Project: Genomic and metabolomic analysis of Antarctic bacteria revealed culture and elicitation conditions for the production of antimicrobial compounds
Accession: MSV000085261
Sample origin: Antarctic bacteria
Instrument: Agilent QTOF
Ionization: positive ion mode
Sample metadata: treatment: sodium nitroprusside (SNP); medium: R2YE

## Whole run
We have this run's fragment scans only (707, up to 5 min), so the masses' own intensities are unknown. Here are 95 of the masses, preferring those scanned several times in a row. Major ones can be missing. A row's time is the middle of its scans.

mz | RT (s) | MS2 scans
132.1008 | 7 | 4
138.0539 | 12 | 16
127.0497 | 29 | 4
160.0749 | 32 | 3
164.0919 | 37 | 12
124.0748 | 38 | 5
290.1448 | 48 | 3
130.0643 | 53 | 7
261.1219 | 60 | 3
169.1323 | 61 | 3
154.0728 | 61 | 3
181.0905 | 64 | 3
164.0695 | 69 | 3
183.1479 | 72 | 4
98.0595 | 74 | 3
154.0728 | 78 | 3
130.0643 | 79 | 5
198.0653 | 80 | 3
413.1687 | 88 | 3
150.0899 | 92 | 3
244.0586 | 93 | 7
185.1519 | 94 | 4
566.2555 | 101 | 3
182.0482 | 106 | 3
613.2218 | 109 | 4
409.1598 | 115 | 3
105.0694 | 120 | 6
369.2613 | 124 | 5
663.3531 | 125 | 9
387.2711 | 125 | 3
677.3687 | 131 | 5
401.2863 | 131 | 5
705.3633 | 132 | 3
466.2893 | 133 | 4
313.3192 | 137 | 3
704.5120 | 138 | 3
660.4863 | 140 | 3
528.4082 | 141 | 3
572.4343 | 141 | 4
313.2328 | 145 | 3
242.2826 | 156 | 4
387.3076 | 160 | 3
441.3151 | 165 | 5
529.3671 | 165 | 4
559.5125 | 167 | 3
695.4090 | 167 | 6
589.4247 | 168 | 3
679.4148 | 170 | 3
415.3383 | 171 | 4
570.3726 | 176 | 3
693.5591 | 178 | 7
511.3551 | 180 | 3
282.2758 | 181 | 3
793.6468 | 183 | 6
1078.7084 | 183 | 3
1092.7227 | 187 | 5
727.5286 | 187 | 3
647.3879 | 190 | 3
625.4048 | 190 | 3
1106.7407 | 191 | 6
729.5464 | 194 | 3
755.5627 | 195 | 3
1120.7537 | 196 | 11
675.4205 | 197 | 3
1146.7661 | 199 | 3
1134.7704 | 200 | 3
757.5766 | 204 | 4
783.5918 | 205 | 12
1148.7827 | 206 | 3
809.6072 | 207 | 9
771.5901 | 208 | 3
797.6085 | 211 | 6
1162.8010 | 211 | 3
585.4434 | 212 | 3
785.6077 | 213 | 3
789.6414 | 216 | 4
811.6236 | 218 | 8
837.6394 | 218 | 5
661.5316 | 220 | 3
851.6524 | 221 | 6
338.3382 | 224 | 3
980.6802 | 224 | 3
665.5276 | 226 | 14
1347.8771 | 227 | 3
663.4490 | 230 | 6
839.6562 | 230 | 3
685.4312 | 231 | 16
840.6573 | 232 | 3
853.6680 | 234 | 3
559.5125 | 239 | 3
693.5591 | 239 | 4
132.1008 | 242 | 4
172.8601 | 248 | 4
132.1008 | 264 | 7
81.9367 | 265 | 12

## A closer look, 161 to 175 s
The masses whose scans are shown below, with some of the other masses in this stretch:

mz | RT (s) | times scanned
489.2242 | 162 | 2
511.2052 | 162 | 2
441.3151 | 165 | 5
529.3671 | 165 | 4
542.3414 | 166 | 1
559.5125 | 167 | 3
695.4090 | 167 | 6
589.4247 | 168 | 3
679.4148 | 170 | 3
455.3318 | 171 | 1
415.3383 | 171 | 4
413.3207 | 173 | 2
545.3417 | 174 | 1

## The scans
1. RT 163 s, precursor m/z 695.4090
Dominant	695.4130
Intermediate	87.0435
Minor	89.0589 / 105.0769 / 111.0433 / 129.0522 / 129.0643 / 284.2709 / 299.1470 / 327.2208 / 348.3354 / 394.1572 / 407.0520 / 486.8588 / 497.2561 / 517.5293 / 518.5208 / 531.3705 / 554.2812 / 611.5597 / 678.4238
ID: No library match. Formula: undetermined. Low-mass fragments fit 89.0589 C4H9O2+, 87.0435 C4H7O2+. Possible markers: 89.0589 (polyethylene glycol unit).

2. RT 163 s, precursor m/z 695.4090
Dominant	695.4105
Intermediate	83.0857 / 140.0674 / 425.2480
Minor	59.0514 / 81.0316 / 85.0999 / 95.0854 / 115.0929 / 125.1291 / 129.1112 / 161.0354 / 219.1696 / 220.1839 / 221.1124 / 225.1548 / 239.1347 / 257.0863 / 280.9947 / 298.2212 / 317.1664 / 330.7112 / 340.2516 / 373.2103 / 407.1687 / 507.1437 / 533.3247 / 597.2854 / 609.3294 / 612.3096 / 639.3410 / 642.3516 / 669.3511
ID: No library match. Formula: undetermined. Low-mass fragments fit 95.0854 C7H11+, 85.0999 C6H13+, 83.0857 C6H11+.

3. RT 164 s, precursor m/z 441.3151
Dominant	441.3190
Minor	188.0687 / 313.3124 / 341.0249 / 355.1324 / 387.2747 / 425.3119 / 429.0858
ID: Reads as siloxane background ion. A better scan would help confirm this.

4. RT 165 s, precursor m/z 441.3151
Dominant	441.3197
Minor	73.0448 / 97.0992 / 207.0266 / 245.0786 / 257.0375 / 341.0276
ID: Reads as siloxane background ion. A better scan would help confirm this.

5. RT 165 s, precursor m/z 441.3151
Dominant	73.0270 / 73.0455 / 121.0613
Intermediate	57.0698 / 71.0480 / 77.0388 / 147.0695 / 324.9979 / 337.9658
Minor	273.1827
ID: Reads as siloxane background ion. A better scan would help confirm this.

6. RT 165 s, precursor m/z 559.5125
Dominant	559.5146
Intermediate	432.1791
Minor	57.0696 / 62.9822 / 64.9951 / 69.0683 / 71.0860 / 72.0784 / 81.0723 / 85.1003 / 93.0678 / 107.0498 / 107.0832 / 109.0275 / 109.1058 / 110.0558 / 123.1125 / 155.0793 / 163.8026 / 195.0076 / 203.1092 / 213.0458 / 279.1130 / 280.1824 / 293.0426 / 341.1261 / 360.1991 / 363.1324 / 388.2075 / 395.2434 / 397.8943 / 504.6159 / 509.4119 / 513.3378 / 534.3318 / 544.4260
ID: Best ion formula, uncertain: C34H68N2NaO2+. This ion alone may not settle the call.

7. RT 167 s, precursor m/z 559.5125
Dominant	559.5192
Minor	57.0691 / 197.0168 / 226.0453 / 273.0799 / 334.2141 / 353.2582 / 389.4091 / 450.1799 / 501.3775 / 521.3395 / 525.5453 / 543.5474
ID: Ion formula C34H68N2NaO2+; adduct and structure open. This ion alone may not settle the call.

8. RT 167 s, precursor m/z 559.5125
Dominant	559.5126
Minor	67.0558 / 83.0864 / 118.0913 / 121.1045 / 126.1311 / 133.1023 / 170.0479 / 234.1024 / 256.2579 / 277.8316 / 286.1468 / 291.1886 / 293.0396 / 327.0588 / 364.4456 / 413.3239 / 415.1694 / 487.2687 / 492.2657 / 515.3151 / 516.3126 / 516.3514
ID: Ion formula C34H68N2NaO2+; adduct and structure open. This ion alone may not settle the call.

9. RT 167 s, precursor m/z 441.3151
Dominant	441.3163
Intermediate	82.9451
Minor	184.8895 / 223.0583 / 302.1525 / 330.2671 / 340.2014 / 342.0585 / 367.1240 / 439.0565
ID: Reads as siloxane background ion. A better scan would help confirm this.

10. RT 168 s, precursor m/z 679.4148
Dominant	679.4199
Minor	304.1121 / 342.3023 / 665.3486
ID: Ion formula C39H60NaO8+; adduct and structure open. This ion alone may not settle the call.

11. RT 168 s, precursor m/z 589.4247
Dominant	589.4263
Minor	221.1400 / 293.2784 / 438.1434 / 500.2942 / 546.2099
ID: Best ion formula, uncertain: C30H62NaO9+. This ion alone may not settle the call.

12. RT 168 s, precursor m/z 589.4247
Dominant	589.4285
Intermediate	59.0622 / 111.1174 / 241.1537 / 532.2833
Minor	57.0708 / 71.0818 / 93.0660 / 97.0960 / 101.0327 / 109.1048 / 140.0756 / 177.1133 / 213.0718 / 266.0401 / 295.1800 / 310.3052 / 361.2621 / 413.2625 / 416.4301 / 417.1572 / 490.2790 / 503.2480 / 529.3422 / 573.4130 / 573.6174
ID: Best ion formula, uncertain: C30H62NaO9+. This ion alone may not settle the call.

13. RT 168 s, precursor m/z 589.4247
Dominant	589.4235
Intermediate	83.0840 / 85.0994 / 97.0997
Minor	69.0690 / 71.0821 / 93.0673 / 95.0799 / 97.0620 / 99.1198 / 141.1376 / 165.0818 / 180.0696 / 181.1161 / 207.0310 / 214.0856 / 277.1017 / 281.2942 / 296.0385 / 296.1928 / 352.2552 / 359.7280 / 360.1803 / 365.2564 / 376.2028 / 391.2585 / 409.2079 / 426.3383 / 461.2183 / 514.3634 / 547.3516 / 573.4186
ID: Best ion formula, uncertain: C30H62NaO9+. This ion alone may not settle the call.

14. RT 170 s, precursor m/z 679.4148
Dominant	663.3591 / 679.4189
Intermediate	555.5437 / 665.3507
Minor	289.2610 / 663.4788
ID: Ion formula C39H60NaO8+; adduct and structure open. This ion alone may not settle the call.

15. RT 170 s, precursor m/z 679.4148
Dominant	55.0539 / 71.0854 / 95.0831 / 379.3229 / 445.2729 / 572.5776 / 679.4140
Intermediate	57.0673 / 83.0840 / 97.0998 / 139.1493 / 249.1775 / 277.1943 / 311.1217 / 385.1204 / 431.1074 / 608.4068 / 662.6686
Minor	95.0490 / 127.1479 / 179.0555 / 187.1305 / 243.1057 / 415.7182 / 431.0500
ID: [M+Na]+ of C39H60O8, probably CC(C)(C)c1cc(CCC(=O)OCC(CO)(CO)COC(=O)CCc2cc(C(C)(C)C)c(O)c(C(C)(C)C)c2)cc(C(C)(C)C)c1O. This ion alone may not settle the call.
Peaks:
- 679.4140: C39H60NaO8+ (precursor)
- 379.3229: C24H43O3+
- 311.1217: C17H20NaO4+
- 243.1057: C8H19O8+
- 187.1305: C10H19O3+
- 179.0555: C6H11O6+
- 139.1493: C10H19+
- 127.1479: C9H19+
- 97.0998: C7H13+
- 95.0490: C6H7O+
- 83.0840: C6H11+
- 71.0854: C5H11+
- 55.0539: C4H7+

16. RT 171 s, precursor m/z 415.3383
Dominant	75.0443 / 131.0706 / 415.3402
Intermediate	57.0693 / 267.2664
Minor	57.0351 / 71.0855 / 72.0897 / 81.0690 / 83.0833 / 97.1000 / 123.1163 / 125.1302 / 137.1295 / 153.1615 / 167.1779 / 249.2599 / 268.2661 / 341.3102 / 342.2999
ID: Likely formula C24H46O5 ([M+H]+, ion C24H47O5+). Likely class: Glycerolipids. A better scan would help confirm this.
Peaks:
- 415.3402: C24H47O5+ (precursor)
- 267.2664: C18H35O+
- 167.1779: C12H23+
- 131.0706: C6H11O3+
- 123.1163: C9H15+
- 97.1000: C7H13+
- 81.0690: C6H9+
- 75.0443: C3H7O2+
- 71.0855: C5H11+
- 57.0693: C4H9+

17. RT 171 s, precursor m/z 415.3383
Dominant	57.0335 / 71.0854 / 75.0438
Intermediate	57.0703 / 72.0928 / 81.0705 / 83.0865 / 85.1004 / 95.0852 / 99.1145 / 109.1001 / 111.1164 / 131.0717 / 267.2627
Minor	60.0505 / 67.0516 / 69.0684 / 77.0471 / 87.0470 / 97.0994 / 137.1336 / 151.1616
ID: Likely formula C24H46O5 ([M+H]+, ion C24H47O5+). Likely class: Glycerolipids.
Structure candidates for C24H48O6 [M+H-H2O]+, most likely first:
- 11% 3-(2,3-Dihydroxypropoxy)-2-hydroxypropyl stearate, CCCCCCCCCCCCCCCCCC(=O)OCC(O)COCC(O)CO
- 3% [2-(2,3-dihydroxypropoxy)-3-hydroxypropyl] octadecanoate, CCCCCCCCCCCCCCCCCC(=O)OCC(CO)OCC(O)CO
- 86% other
Peaks:
- 137.1336: C10H17+
- 111.1164: C8H15+
- 109.1001: C8H13+
- 97.0994: C7H13+
- 95.0852: C7H11+
- 85.1004: C6H13+
- 83.0865: C6H11+
- 81.0705: C6H9+
- 75.0438: C3H7O2+
- 71.0854: C5H11+
- 69.0684: C5H9+
- 57.0703: C4H9+
- 57.0335: C3H5O+

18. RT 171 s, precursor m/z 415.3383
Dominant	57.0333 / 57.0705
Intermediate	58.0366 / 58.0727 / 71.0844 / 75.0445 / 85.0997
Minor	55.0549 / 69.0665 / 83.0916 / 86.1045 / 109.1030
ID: Likely formula C24H46O5 ([M+H]+, ion C24H47O5+).
Structure candidates for C24H48O6 [M+H-H2O]+, most likely first:
- 11% 3-(2,3-Dihydroxypropoxy)-2-hydroxypropyl stearate, CCCCCCCCCCCCCCCCCC(=O)OCC(O)COCC(O)CO
- 3% [2-(2,3-dihydroxypropoxy)-3-hydroxypropyl] octadecanoate, CCCCCCCCCCCCCCCCCC(=O)OCC(CO)OCC(O)CO
- 86% other
Peaks:
- 85.0997: C6H13+
- 75.0445: C3H7O2+
- 71.0844: C5H11+
- 57.0705: C4H9+
- 57.0333: C3H5O+
- 55.0549: C4H7+

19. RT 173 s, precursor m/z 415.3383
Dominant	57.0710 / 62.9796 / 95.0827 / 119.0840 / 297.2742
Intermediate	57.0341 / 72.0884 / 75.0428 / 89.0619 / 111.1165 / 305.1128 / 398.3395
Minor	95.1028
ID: Ion formula C24H47O5+; adduct and structure open. A better scan would help confirm this.

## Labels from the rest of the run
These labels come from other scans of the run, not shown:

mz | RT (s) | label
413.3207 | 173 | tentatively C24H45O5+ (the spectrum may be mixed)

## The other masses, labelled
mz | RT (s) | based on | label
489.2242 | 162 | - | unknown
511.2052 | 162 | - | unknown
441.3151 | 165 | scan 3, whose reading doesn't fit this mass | unknown
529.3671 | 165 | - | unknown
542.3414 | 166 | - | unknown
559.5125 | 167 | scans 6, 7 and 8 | tentatively C34H68N2NaO2+
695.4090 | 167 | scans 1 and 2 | unknown
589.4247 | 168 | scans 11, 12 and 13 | tentatively C30H62NaO9+
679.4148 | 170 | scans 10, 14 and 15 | likely CC(C)(C)c1cc(CCC(=O)OCC(CO)(CO)COC(=O)CCc2cc(C(C)(C)C)c(O)c(C(C)(C)C)c2)cc(C(C)(C)C)c1O, C39H60O8 [M+Na]+, usually a lab contaminant
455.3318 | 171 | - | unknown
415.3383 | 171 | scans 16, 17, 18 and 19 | probably C24H46O5 [M+H]+
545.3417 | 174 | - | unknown